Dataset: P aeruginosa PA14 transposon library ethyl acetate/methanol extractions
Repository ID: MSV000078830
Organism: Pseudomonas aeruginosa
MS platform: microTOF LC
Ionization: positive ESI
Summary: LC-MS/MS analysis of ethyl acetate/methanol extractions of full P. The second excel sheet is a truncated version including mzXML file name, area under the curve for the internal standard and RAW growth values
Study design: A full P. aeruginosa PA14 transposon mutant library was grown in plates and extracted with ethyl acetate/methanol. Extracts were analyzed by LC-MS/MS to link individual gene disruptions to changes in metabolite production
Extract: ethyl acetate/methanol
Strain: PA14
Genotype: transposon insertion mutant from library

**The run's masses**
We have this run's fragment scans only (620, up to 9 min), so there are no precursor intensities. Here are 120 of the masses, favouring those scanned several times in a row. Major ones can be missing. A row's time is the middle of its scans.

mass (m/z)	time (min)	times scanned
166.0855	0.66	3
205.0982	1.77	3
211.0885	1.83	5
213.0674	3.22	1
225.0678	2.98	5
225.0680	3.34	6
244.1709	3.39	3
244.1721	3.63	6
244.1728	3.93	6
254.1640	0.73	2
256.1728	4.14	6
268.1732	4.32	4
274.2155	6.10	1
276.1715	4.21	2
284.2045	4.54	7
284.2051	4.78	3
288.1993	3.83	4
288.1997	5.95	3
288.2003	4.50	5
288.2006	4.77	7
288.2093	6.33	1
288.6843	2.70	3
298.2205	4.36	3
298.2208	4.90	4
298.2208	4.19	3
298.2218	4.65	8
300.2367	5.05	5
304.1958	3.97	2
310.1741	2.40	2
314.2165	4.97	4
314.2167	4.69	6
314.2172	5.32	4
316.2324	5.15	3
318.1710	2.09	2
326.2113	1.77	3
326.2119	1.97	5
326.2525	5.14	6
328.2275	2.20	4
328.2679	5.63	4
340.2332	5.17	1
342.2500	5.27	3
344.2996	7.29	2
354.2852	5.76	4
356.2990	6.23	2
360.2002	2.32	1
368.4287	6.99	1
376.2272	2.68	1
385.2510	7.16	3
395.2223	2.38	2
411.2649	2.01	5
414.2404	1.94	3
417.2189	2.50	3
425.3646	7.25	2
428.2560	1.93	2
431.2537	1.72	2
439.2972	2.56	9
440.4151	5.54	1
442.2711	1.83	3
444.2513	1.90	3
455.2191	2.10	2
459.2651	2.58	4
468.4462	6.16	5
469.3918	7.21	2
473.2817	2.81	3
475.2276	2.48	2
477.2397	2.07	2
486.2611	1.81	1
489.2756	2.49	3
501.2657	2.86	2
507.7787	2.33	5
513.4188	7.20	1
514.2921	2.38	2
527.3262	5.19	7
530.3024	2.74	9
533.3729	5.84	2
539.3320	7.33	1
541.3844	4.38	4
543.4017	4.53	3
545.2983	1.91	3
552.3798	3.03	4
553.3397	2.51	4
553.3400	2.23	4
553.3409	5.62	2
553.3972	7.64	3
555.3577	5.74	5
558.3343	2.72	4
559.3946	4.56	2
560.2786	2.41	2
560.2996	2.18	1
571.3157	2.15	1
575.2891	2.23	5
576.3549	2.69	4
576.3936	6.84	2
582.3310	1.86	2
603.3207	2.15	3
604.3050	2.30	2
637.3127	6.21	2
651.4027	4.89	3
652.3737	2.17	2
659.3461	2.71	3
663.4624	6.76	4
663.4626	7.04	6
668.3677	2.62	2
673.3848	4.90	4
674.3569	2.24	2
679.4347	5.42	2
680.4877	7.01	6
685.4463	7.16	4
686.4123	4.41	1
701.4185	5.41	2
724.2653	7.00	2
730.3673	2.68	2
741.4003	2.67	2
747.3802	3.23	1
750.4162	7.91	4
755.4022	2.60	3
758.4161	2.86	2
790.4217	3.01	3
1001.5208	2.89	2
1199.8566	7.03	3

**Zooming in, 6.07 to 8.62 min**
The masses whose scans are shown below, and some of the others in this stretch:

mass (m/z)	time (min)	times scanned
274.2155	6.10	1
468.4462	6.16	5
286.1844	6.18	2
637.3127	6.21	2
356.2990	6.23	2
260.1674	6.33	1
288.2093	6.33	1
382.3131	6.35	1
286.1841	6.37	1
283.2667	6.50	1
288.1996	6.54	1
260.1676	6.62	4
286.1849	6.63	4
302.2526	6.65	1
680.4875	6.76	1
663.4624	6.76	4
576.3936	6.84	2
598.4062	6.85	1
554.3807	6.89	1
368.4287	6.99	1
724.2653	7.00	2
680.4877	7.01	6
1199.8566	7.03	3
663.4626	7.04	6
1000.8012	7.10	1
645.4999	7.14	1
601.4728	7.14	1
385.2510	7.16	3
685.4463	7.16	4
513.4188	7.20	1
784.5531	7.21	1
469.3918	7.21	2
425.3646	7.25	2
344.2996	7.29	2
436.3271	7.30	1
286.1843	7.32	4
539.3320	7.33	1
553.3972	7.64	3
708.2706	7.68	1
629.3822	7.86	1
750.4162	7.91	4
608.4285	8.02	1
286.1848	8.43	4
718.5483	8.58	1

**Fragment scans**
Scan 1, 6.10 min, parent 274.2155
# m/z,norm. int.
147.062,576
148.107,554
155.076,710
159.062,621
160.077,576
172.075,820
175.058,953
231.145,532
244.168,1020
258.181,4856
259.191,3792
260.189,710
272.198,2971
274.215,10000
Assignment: Best ion formula, uncertain: C18H28NO+. A better scan would help confirm this.

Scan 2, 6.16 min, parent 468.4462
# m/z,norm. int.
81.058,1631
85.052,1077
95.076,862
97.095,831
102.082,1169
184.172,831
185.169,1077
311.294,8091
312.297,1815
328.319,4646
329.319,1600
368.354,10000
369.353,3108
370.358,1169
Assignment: Tentatively CCCCCCCCCCCCCCCCCC(=O)OCCN1C(C)(C)CC(O)CC1(C)C or a related isomer (C29H57NO3, [M+H]+). A better scan would help confirm this. Confidence 0.56.

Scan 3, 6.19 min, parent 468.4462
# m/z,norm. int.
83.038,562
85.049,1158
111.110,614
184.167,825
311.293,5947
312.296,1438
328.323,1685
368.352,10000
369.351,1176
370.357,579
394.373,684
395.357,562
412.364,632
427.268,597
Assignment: Tentatively CCCCCCCCCCCCCCCCCC(=O)OCCN1C(C)(C)CC(O)CC1(C)C or a related isomer (C29H57NO3, [M+H]+). Confidence 0.67. Class: Fatty Acyls. A better scan would help confirm this.

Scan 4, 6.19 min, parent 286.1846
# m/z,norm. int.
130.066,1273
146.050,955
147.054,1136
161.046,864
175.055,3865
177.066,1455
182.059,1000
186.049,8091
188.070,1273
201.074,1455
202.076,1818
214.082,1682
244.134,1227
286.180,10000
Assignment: Probably not a sample metabolite as such: calcium adduct ion, CaC17H28N+. A better scan would help confirm this. Confidence 0.71.

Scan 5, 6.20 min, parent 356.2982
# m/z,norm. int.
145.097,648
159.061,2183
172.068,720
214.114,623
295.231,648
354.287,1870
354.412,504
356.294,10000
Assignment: Best ion formula, uncertain: C24H38NO+. A better scan would help confirm this.

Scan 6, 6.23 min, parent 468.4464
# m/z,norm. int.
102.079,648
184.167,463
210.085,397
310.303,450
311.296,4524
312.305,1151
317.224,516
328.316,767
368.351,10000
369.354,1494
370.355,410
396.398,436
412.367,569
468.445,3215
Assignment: Tentatively CCCCCCCCCCCCCCCCCC(=O)OCCN1C(C)(C)CC(O)CC1(C)C or a related isomer (C29H57NO3, [M+H]+). A better scan would help confirm this. Confidence 0.63.

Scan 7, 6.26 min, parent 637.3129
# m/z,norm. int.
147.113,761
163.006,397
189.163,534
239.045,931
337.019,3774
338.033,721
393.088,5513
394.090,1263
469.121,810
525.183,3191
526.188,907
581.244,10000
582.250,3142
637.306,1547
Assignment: Neutral losses: C4H8 to 581.244. Best ion formula, uncertain: C33H51O8P2+. Confidence 0.58.
Structure candidates for C33H50O8P2 [M+H]+, most likely first: 47% CC(C)(C)c1ccc(OP2(=O)OCC3(CO2)COP(=O)(Oc2ccc(C(C)(C)C)cc2C(C)(C)C)OC3)c(C(C)(C)C)c1 | 53% none of these

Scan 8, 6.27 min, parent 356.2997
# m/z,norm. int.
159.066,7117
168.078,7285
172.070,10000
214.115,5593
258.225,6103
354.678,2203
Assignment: Best ion formula, uncertain: C24H38NO+. A better scan would help confirm this.

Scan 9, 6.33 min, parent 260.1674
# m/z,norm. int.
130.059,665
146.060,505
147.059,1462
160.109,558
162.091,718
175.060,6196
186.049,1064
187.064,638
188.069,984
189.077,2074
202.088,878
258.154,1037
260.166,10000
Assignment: Best ion formula, uncertain: C16H22NO2+. A better scan would help confirm this.

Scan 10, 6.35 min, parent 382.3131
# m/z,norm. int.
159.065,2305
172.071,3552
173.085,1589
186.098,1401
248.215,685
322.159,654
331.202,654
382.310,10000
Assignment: Best ion formula, uncertain: C26H40NO+. A better scan would help confirm this.

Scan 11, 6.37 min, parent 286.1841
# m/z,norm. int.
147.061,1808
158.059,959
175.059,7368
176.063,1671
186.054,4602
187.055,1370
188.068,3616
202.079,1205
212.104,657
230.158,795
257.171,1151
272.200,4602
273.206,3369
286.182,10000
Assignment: Best ion formula, uncertain: C18H24NO2+. A better scan would help confirm this. Some main peaks are unassigned, so the spectrum may be mixed.

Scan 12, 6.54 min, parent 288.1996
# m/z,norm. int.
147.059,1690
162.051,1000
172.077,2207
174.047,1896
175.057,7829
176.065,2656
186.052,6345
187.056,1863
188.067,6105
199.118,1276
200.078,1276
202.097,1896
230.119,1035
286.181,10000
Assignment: Peaks explained: 230.119 C14H16NO2+, 172.077 C11H10NO+. Best ion formula, uncertain: C18H26NO2+.

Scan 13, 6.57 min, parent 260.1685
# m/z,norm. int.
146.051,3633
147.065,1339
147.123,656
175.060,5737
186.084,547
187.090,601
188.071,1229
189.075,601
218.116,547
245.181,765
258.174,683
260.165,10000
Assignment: Probably not a sample metabolite as such: calcium adduct ion, CaC15H26N+. A better scan would help confirm this. Confidence 0.67.

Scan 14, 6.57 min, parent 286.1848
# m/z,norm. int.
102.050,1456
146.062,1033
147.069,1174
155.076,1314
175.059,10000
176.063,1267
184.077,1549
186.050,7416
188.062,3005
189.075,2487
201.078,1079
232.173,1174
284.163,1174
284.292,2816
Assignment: Probably not a sample metabolite as such: calcium adduct ion, CaC17H28N+. A better scan would help confirm this. Confidence 0.63.

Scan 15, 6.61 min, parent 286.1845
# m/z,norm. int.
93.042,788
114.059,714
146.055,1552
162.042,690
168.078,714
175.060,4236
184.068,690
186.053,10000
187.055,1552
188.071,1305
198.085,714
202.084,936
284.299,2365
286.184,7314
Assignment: Probably not a sample metabolite as such: calcium adduct ion, CaC15H29NNa+. A better scan would help confirm this. Confidence 0.64.

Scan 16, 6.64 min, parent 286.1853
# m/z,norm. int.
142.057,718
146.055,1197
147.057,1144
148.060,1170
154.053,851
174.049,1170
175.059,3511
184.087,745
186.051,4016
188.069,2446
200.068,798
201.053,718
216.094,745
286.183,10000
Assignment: Probably not a sample metabolite as such: calcium adduct ion, CaC15H29NNa+. A better scan would help confirm this. Confidence 0.70.

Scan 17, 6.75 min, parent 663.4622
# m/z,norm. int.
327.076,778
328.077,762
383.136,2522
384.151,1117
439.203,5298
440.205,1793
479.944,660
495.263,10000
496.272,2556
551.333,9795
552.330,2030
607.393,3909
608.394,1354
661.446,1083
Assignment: Neutral losses: C4H8 to 607.393. Peaks explained: 607.393 C38H56O4P+, 551.333 C34H48O4P+, 495.263 C30H40O4P+, 439.203 C26H32O4P+. Likely Tris(2,4-di-tert-butylphenyl)phosphate, CC(C)(C)c1ccc(OP(=O)(Oc2ccc(C(C)(C)C)cc2C(C)(C)C)Oc2ccc(C(C)(C)C)cc2C(C)(C)C)c(C(C)(C)C)c1 (C42H63O4P, [M+H]+). Confidence 0.82. Class: Organic phosphoric acids and derivatives.
Structure candidates for C42H63O4P [M+H]+, most likely first: 82% Tris(2,4-di-tert-butylphenyl)phosphate, CC(C)(C)c1ccc(OP(=O)(Oc2ccc(C(C)(C)C)cc2C(C)(C)C)Oc2ccc(C(C)(C)C)cc2C(C)(C)C)c(C(C)(C)C)c1 | 18% none of these

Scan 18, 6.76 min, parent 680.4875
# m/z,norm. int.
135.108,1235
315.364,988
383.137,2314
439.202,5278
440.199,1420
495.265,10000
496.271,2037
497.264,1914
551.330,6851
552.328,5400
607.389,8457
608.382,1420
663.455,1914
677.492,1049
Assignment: Elutes with scan 17, and the two masses fit one molecule, C42H63O4P, as [M+H]+ there and [M+NH4]+ here. That would make the ion C42H67NO4P+.

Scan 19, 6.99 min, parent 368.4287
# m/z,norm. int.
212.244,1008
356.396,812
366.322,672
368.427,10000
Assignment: Best ion formula, uncertain: C25H54N+. A better scan would help confirm this.

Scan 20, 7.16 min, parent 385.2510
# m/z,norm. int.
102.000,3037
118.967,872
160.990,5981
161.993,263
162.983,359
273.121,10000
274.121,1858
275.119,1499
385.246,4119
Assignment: Best ion formula, uncertain: C19H37N4S2+. A better scan would help confirm this. Confidence 0.65.
Structure candidates for C19H36N4S2 [M+H]+, most likely first: 10% 6-(dioctylamino)-1H-1,3,5-triazine-2,4-dithione, CCCCCCCCN(CCCCCCCC)c1nc(=S)[nH]c(=S)[nH]1 | 4% 4,6-bis(octylsulfanyl)-1,3,5-triazin-2-amine, CCCCCCCCSc1nc(N)nc(SCCCCCCCC)n1 | 3% 6-[bis(2-ethylhexyl)amino]-1H-1,3,5-triazine-2,4-dithione, CCCCC(CC)CN(CC(CC)CCCC)c1nc(=S)[nH]c(=S)[nH]1 | 83% none of these

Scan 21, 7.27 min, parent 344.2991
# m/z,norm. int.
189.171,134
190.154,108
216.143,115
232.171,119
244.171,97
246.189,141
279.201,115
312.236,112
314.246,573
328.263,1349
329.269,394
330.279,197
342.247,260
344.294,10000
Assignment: Best ion formula, uncertain: C23H38NO+. A better scan would help confirm this. Confidence 0.74.

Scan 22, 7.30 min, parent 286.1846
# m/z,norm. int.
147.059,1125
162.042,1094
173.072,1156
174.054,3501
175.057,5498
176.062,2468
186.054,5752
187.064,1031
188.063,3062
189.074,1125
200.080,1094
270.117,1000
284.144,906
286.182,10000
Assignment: Probably not a sample metabolite as such: calcium adduct ion, CaC17H28N+. A better scan would help confirm this. Confidence 0.57.

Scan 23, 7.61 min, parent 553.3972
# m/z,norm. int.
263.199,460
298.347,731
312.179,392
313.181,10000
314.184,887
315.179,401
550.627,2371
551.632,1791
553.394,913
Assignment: Best ion formula, uncertain: C30H58NaO5S+. A better scan would help confirm this. Confidence 0.65.
Structure candidates for C30H58O5S [M+Na]+, most likely first: 20% Didodecyl 3,3'-sulphinylbispropionate, CCCCCCCCCCCCOC(=O)CC[S+]([O-])CCC(=O)OCCCCCCCCCCCC | 80% none of these

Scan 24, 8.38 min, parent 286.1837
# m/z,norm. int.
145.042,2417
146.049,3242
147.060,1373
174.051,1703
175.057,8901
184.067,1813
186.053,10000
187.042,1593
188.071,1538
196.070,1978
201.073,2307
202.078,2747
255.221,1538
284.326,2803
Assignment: Best ion formula, uncertain: C18H24NO2+. A better scan would help confirm this. Some main peaks are unassigned, so the spectrum may be mixed.

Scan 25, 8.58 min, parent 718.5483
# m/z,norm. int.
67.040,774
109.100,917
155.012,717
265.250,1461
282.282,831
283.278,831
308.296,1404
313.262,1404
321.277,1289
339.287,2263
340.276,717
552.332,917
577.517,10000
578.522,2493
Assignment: Best ion formula, uncertain: C39H77NO8P+. A better scan would help confirm this. Confidence 0.83.

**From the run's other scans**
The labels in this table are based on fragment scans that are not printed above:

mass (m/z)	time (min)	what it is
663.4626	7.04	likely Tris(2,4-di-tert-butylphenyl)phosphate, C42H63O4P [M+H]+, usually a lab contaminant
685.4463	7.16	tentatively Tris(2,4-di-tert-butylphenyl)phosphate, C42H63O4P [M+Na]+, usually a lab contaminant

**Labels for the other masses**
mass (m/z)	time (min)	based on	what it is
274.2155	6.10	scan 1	tentatively C18H28NO+
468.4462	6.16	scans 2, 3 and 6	tentatively CCCCCCCCCCCCCCCCCC(=O)OCCN1C(C)(C)CC(O)CC1(C)C or an isomer, C29H57NO3 [M+H]+, usually a lab contaminant
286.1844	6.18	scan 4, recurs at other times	probably a calcium adduct ion (perhaps background, or a peak's tail)
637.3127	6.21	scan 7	tentatively C33H51O8P2+
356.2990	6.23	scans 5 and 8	tentatively C24H38NO+
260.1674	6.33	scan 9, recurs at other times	tentatively C16H22NO2+ (perhaps background, or a peak's tail)
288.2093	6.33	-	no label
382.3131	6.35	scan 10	tentatively C26H40NO+
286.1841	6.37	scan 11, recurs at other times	tentatively C18H24NO2+ (the spectrum may be mixed) (perhaps background, or a peak's tail)
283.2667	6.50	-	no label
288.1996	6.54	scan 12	tentatively C18H26NO2+
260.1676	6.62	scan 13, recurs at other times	probably a calcium adduct ion (perhaps background, or a peak's tail)
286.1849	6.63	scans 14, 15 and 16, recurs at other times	probably a calcium adduct ion (perhaps background, or a peak's tail)
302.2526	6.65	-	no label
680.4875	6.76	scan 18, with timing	probably [M+NH4]+ of the molecule that gives 663.4624 (likely Tris(2,4-di-tert-butylphenyl)phosphate), usually a lab contaminant
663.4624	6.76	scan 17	likely Tris(2,4-di-tert-butylphenyl)phosphate, C42H63O4P [M+H]+, usually a lab contaminant
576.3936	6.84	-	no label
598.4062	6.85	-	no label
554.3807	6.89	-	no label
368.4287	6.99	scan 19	tentatively C25H54N+
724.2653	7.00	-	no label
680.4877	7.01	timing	probably [M+NH4]+ of the molecule that gives 663.4626 (likely Tris(2,4-di-tert-butylphenyl)phosphate), usually a lab contaminant
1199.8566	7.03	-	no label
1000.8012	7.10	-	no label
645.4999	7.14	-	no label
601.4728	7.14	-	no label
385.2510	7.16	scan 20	tentatively C19H37N4S2+
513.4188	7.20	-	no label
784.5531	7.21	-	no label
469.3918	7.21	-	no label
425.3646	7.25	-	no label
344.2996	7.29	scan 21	tentatively C23H38NO+
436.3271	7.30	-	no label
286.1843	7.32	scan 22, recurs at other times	probably a calcium adduct ion (perhaps background, or a peak's tail)
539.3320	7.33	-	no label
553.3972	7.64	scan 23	tentatively C30H58NaO5S+
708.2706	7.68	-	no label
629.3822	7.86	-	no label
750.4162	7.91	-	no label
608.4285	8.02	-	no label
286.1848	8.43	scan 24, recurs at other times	tentatively C18H24NO2+ (the spectrum may be mixed) (perhaps background, or a peak's tail)
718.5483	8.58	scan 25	tentatively C39H77NO8P+

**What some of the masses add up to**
- At 6.76 min, 2 masses probably come from one molecule, likely Tris(2,4-di-tert-butylphenyl)phosphate (C42H63O4P), usually a lab contaminant: 663.4624 [M+H]+ and 680.4875 [M+NH4]+.
- At 7.04 min, 2 masses probably come from one molecule, likely Tris(2,4-di-tert-butylphenyl)phosphate (C42H63O4P), usually a lab contaminant: 663.4626 [M+H]+ and 680.4877 [M+NH4]+.